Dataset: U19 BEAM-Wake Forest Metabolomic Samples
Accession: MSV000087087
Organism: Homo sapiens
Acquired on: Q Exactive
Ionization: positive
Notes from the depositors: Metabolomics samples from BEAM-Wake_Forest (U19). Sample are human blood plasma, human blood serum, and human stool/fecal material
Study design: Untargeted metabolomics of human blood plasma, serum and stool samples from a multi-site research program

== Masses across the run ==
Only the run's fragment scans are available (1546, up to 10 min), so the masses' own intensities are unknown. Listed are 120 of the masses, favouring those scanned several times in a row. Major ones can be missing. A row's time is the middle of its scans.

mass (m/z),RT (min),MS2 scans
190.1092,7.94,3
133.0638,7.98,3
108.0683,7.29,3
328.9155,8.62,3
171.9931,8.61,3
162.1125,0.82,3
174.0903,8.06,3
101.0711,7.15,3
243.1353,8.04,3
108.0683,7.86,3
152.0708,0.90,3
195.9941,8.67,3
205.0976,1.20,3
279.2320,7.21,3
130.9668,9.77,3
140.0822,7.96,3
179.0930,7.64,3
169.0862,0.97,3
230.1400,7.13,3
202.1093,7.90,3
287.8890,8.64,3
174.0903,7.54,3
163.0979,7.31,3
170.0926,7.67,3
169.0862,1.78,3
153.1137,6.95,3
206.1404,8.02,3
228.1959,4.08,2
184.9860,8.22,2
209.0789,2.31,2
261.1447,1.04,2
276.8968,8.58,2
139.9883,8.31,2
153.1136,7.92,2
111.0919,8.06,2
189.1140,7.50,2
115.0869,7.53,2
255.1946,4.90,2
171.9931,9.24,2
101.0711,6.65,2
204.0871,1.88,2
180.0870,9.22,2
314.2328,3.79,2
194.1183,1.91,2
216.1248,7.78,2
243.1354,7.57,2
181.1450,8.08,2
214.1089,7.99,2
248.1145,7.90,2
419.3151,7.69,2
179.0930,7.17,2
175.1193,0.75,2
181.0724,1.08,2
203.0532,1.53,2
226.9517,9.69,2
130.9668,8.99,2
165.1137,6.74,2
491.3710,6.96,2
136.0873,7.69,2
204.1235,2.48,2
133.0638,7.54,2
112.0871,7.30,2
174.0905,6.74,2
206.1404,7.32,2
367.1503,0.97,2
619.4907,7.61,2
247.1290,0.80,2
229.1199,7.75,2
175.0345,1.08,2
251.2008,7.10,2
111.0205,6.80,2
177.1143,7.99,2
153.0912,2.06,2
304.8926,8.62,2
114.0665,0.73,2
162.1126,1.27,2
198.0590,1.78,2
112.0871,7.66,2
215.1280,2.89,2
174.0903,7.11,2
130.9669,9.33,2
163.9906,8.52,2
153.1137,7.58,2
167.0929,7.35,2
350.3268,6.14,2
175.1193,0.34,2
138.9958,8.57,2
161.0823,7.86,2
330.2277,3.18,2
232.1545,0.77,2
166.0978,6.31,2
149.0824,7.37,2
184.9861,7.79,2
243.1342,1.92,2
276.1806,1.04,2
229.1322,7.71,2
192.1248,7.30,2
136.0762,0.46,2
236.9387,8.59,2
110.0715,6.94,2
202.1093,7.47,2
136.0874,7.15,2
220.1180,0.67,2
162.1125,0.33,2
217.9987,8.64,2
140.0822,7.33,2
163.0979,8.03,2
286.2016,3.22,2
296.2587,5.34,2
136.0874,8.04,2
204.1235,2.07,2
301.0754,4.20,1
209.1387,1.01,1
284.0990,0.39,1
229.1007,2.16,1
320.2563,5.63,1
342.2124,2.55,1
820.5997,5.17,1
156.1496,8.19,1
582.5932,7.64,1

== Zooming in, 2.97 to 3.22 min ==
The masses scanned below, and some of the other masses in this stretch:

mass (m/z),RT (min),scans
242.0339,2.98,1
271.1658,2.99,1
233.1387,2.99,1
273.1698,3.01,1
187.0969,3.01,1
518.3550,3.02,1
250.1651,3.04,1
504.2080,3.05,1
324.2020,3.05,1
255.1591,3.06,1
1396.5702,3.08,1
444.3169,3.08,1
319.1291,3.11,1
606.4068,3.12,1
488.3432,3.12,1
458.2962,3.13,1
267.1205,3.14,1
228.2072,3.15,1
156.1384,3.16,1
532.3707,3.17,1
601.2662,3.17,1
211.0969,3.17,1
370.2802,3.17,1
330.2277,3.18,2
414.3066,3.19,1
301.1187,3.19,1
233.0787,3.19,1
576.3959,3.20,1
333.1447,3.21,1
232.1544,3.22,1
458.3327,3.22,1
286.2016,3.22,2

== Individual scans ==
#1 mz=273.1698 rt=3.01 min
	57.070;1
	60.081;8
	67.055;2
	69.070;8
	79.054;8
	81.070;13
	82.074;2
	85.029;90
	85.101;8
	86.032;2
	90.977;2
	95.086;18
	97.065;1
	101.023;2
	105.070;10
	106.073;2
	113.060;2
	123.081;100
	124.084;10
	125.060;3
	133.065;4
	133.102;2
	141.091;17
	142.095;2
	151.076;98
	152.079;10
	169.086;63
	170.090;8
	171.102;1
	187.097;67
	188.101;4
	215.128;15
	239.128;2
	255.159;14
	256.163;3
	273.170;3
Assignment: The ion is C14H25O5+. (p = 0.99).
Peaks:
69.070 C5H9+
79.054 C6H7+
81.070 C6H9+
85.029 C4H5O2+
85.101 C6H13+
95.086 C7H11+
105.070 C8H9+
123.081 C8H11O+
133.065 C9H9O+
141.091 C8H13O2+
169.086 C9H13O3+
187.097 C9H15O4+ (loss of C5H10O)
215.128 C11H19O4+ (loss of C3H6O)
255.159 C14H23O4+ (loss of H2O)
273.170 C14H25O5+ (precursor)

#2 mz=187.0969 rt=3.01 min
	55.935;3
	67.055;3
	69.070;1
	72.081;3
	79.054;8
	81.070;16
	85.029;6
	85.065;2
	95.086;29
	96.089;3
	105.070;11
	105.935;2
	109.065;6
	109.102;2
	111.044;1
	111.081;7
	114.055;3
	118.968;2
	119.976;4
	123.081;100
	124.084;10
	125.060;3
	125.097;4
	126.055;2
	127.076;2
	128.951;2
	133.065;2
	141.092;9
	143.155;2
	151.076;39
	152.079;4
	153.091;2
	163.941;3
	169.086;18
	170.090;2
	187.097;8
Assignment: The ion is C9H15O4+. (p = 1.00).
Peaks:
79.054 C6H7+
81.070 C6H9+
85.029 C4H5O2+
95.086 C7H11+ (loss of C2H4O4)
105.070 C8H9+
109.065 C7H9O+ (loss of C2H6O3)
111.081 C7H11O+ (loss of C2H4O3)
123.081 C8H11O+ (loss of CH2O2 + H2O)
125.097 C8H13O+ (loss of CH2O3)
141.092 C8H13O2+ (loss of CH2O2)
151.076 C9H11O2+ (loss of 2 H2O)
169.086 C9H13O3+ (loss of H2O)
187.097 C9H15O4+ (precursor)

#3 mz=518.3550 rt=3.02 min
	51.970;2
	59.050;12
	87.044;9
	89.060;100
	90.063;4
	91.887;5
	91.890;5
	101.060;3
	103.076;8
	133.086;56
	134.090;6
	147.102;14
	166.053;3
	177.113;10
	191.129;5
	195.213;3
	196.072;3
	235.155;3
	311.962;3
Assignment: Ion C23H52NO11+, likely [M+NH4]+ of C23H48O11; structure open. (p = 0.96). Class: Organooxygen compounds.
Peaks:
59.050 C3H7O+
87.044 C4H7O2+
89.060 C4H9O2+
103.076 C5H11O2+
133.086 C6H13O3+
147.102 C7H15O3+
177.113 C8H17O4+
191.129 C9H19O4+

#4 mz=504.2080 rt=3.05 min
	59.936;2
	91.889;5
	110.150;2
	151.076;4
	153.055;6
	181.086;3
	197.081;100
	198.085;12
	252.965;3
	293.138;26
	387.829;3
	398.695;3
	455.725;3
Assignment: Ion C22H34NO12+, likely [M+NH4]+ of C22H30O12; structure open. (p = 0.97).
Peaks:
153.055 C8H9O3+
197.081 C10H13O4+
293.138 C16H21O5+

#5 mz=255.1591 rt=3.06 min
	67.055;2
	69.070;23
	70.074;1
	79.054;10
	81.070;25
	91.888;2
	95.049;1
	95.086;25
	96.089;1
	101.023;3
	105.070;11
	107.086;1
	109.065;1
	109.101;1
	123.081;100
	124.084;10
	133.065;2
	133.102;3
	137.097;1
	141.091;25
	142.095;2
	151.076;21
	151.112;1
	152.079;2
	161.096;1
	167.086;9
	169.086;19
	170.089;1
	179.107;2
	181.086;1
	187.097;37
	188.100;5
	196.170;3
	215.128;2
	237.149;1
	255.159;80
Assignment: The ion is C14H23O4+. (p = 0.99).
Peaks:
69.070 C5H9+
79.054 C6H7+
81.070 C6H9+
95.086 C7H11+
105.070 C8H9+
123.081 C8H11O+
141.091 C8H13O2+
151.076 C9H11O2+
167.086 C13H11+
169.086 C9H13O3+ (loss of C5H10O)
187.097 C9H15O4+ (loss of C5H8)
255.159 C14H23O4+ (precursor)

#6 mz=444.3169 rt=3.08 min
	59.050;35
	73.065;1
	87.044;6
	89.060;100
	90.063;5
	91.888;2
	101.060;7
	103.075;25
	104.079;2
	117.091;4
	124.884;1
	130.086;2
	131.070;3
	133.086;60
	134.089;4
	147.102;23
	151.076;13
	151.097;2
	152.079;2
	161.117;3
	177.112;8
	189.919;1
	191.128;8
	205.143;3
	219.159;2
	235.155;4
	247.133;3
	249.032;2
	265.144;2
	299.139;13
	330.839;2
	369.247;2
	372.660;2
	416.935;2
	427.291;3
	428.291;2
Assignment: Ion C20H46NO9+, likely [M+NH4]+ of C20H42O9; structure open. (p = 0.95). Class: Organooxygen compounds.
Peaks:
59.050 C3H7O+
87.044 C4H7O2+
89.060 C4H9O2+
101.060 C5H9O2+
103.075 C5H11O2+
133.086 C6H13O3+
147.102 C7H15O3+
151.076 C9H11O2+
177.112 C8H17O4+
191.128 C9H19O4+

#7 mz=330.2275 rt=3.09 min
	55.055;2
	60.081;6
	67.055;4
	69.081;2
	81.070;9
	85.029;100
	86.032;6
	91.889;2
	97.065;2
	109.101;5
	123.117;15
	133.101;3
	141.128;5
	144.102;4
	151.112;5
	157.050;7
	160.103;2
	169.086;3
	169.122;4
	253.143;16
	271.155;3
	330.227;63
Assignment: CAR 10:1;O, C17H31NO5, [M+H]+; acylcarnitine by its class-specific fragments.
Peaks:
60.081 C3H10N+
81.070 C6H9+
85.029 C4H5O2+
109.101 C8H13+
123.117 C9H15+
141.128 C9H17O+
151.112 C10H15O+
157.050 C7H9O4+
169.122 C10H17O2+
253.143 C14H21O4+
330.227 C17H32NO5+ (precursor)

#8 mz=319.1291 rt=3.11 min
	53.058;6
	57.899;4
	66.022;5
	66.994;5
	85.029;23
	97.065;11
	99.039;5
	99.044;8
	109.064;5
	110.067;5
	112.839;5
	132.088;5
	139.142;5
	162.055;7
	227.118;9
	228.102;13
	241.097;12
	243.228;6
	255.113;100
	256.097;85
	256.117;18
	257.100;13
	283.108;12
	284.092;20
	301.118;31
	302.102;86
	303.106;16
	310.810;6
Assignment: Ion C16H19N2O5+, likely [M+H]+ of C16H18N2O5; structure open. (p = 0.87).
Structure candidates for C16H18N2O5 [M+H]+, most likely first:
C=CC1=C(C)C(=O)NC1=CC1(O)NC(=O)C(CCC(=O)O)=C1C 0.16
C=CC1=C(C)C(=O)NC1(O)C=C1NC(=O)C(CCC(=O)O)=C1C 0.15
C=CC1=C(C)C(O)(C=C2NC(=O)C(CCC(=O)O)=C2C)NC1=O 0.12
C=CC1=C(C)C(=CC2(O)NC(=O)C(CCC(=O)O)=C2C)NC1=O 0.12
not listed 0.45
Peaks:
85.029 C4H5O2+
97.065 C6H9O+
99.044 C5H7O2+
109.064 C7H9O+
162.055 C9H8NO2+
227.118 C14H15N2O+ (loss of C2H4O4)
228.102 C14H14NO2+ (loss of C2H5NO3)
241.097 C14H13N2O2+ (loss of C2H6O3)
255.113 C15H15N2O2+ (loss of CH2O2 + H2O)
256.097 C15H14NO3+ (loss of CH5NO2)
283.108 C16H15N2O3+ (loss of 2 H2O)
284.092 C16H14NO4+ (loss of H2O + NH3)
301.118 C16H17N2O4+ (loss of H2O)
302.102 C16H16NO5+ (loss of NH3)

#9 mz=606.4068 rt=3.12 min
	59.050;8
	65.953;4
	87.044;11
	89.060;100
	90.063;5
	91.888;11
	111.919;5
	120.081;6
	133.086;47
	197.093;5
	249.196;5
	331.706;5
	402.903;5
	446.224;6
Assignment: Ion C27H60NO13+, likely [M+NH4]+ of C27H56O13; structure open. (p = 0.93). Class: Organooxygen compounds.
Peaks:
59.050 C3H7O+
87.044 C4H7O2+
89.060 C4H9O2+
133.086 C6H13O3+

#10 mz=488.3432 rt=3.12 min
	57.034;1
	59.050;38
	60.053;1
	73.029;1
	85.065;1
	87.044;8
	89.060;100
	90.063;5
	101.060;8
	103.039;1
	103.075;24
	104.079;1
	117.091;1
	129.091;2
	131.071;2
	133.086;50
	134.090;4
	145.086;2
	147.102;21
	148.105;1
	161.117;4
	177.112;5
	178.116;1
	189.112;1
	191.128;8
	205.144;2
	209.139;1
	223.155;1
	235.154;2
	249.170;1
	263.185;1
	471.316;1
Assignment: Ion C22H50NO10+, likely [M+NH4]+ of C22H46O10; structure open. (p = 0.99). Class: Organooxygen compounds.
Structure candidates for C22H46O10 [M+NH4]+, most likely first:
CCCOCCOCCOCCOCCOCCOCCOCCOCCOCCOC 0.28
COCCOCCOCCOCCOCCOCCOCCOCCOCCOC(C)C 0.11
not listed 0.61
Peaks:
59.050 C3H7O+
87.044 C4H7O2+
89.060 C4H9O2+
101.060 C5H9O2+
103.075 C5H11O2+
133.086 C6H13O3+
147.102 C7H15O3+
177.112 C8H17O4+
191.128 C9H19O4+

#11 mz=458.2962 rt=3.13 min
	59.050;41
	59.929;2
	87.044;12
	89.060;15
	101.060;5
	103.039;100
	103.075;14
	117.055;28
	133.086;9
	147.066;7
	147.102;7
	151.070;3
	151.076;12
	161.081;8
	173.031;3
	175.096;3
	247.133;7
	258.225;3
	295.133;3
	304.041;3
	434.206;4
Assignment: Ion C20H44NO10+, likely [M+NH4]+ of C20H40O10; structure open. (p = 0.99). Class: Carboxylic acids and derivatives.
Structure candidates for C20H40O10 [M+NH4]+, most likely first:
COC(=O)COCCOCCOCCOCCOCCOCCOCCOC(C)C 0.18
CC(C)(C)OC(=O)COCCOCCOCCOCCOCCOCCOCCO 0.03
COCCOCCOCCOCCOCCOCCOCCOCC(=O)OC(C)C (in silico) 0.03
not listed 0.76
Peaks:
59.050 C3H7O+
87.044 C4H7O2+
89.060 C4H9O2+
101.060 C5H9O2+
103.039 C4H7O3+
103.075 C5H11O2+
117.055 C5H9O3+
133.086 C6H13O3+
147.066 C6H11O4+
147.102 C7H15O3+
151.076 C9H11O2+
161.081 C7H13O4+
247.133 C15H19O3+

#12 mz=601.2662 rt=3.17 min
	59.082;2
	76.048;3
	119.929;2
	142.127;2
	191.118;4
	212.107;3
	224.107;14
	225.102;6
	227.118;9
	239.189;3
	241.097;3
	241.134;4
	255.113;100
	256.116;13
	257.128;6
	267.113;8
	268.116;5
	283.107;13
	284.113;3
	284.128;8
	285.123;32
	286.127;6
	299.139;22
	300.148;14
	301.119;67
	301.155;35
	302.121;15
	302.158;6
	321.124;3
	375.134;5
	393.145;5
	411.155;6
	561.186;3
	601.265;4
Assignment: Ion C33H37N4O7+, likely [M+H]+ of C33H36N4O7; structure open. (p = 0.97). Class: Tetrapyrroles and derivatives.
Peaks:
224.107 C15H14NO+
225.102 C14H13N2O+
227.118 C14H15N2O+
255.113 C15H15N2O2+
257.128 C15H17N2O2+
267.113 C16H15N2O2+
284.128 C17H18NO3+
285.123 C16H17N2O3+
299.139 C17H19N2O3+
300.148 C17H20N2O3+•
301.119 C16H17N2O4+
301.155 C17H21N2O3+
375.134 C22H19N2O4+
393.145 C22H21N2O5+
411.155 C22H23N2O6+
601.265 C33H37N4O7+ (precursor)

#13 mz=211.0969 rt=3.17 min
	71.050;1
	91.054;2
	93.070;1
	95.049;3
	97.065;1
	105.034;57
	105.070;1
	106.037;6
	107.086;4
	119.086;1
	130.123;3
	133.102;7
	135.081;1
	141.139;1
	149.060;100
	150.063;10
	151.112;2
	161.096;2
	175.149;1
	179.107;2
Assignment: Ion C11H15O4+, likely [M+H]+ of C11H14O4; structure open. (p = 0.99). Class: Benzene and substituted derivatives.
Structure candidates for C11H14O4 [M+H]+, most likely first:
2-(2-Hydroxyethoxy)ethyl benzoate, O=C(OCCOCCO)c1ccccc1 0.60
not listed 0.40
Peaks:
105.034 C7H5O+
133.102 C10H13+ (loss of CH2O4)
149.060 C9H9O2+ (loss of C2H6O2)

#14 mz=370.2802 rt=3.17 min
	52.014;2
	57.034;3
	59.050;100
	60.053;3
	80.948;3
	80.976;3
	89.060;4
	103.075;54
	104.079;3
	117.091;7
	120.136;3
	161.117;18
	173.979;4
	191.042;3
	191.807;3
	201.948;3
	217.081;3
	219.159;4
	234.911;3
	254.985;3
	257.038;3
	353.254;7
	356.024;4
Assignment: Ion C17H40NO7+, likely [M+NH4]+ of C17H36O7; structure open. (p = 0.96).
Structure candidates for C17H36O7 [M+NH4]+, most likely first:
CC(O)COC(C)COC(C)COC(C)COC(C)COCCO (in silico) 0.10
CC(CO)OCC(C)OCC(C)OCC(C)OCC(C)OCCO (in silico) 0.03
not listed 0.87
Peaks:
59.050 C3H7O+
89.060 C4H9O2+
103.075 C5H11O2+
117.091 C6H13O2+
161.117 C8H17O3+
353.254 C17H37O7+ (loss of NH3)

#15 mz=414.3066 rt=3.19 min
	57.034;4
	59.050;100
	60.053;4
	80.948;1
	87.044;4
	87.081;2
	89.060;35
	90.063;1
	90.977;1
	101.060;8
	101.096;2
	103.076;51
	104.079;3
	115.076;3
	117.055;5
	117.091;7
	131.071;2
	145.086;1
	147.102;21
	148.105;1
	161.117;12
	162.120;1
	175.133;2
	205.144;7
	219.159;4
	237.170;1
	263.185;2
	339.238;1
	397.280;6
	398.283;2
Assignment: Ion C19H44NO8+, likely [M+NH4]+ of C19H40O8; structure open. (p = 0.96).
Structure candidates for C19H40O8 [M+NH4]+, most likely first:
CC(CO)OCC(C)OCC(C)OCC(C)OCC(C)OCCOCCO (in silico) 0.08
CC(O)COC(C)COC(C)COC(C)COC(C)COCCOCCO (in silico) 0.03
not listed 0.89
Peaks:
59.050 C3H7O+
89.060 C4H9O2+
101.060 C5H9O2+
103.076 C5H11O2+
117.055 C5H9O3+
117.091 C6H13O2+
147.102 C7H15O3+
161.117 C8H17O3+
205.144 C10H21O4+
397.280 C19H41O8+ (loss of NH3)

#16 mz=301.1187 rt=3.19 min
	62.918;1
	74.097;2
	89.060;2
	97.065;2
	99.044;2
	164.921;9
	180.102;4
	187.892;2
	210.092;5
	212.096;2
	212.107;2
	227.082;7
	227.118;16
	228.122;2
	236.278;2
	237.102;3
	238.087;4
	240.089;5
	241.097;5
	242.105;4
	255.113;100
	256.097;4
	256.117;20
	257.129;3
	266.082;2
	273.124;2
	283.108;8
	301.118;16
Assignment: Elutes with scan 8, and the two masses fit one molecule, C16H18N2O5, as [M+H]+ there and [M+H-H2O]+ here. That would make the ion C16H17N2O4+.
Peaks:
180.102 C10H14NO2+
210.092 C14H12NO+ (loss of C2H5NO3)
227.082 C13H11N2O2+ (loss of C3H6O2)
227.118 C14H15N2O+ (loss of C2H2O3)
241.097 C14H13N2O2+ (loss of C2H4O2)
255.113 C15H15N2O2+ (loss of CH2O2)
283.108 C16H15N2O3+ (loss of H2O)
301.118 C16H17N2O4+ (precursor)

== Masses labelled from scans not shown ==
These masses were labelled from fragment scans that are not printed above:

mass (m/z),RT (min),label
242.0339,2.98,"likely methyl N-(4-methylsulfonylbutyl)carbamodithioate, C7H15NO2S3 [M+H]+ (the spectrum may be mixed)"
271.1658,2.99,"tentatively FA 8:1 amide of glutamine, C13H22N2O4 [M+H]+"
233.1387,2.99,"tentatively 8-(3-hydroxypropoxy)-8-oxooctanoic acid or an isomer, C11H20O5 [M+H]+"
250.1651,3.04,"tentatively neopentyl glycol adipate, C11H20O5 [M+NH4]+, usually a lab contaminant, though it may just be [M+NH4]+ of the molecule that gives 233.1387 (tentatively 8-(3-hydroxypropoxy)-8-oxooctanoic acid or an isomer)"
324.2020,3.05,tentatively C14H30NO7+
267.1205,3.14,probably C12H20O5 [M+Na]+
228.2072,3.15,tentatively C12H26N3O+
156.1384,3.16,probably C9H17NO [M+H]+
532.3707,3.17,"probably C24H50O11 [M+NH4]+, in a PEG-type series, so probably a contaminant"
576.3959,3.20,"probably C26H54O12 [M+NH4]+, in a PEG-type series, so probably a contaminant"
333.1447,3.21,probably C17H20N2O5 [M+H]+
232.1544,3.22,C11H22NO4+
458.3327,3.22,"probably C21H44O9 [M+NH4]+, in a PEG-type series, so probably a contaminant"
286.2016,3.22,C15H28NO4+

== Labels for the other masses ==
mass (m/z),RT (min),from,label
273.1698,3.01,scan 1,C14H25O5+
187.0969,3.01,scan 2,C9H15O4+
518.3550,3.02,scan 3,"probably C23H48O11 [M+NH4]+, in a PEG-type series, so probably a contaminant"
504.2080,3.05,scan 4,probably C22H30O12 [M+NH4]+
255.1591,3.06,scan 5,C14H23O4+
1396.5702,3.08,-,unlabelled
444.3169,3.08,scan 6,"probably C20H42O9 [M+NH4]+, in a PEG-type series, so probably a contaminant"
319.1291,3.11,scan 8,probably C16H18N2O5 [M+H]+
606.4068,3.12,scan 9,probably C27H56O13 [M+NH4]+
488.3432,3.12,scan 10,"probably C22H46O10 [M+NH4]+, in a PEG-type series, so probably a contaminant"
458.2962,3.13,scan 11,probably C20H40O10 [M+NH4]+
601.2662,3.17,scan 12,probably C33H36N4O7 [M+H]+
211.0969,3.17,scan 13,probably C11H14O4 [M+H]+
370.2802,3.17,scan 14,"probably C17H36O7 [M+NH4]+, in a PEG-type series, so probably a contaminant"
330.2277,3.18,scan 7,"CAR 10:1;O, C17H31NO5 [M+H]+"
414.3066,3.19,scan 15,"probably C19H40O8 [M+NH4]+, in a PEG-type series, so probably a contaminant"
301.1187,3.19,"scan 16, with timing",probably [M+H-H2O]+ of the molecule that gives 319.1291 (C16H18N2O5)
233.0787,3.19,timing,probably [M+Na]+ of the molecule that gives 211.0969 (C11H14O4)

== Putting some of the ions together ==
- At 3.11 min, 2 masses probably come from one molecule, C16H18N2O5: 319.1291 [M+H]+ and 301.1187 [M+H-H2O]+.
- At 3.17 min, 2 masses probably come from one molecule, C11H14O4: 211.0969 [M+H]+ and 233.0787 [M+Na]+.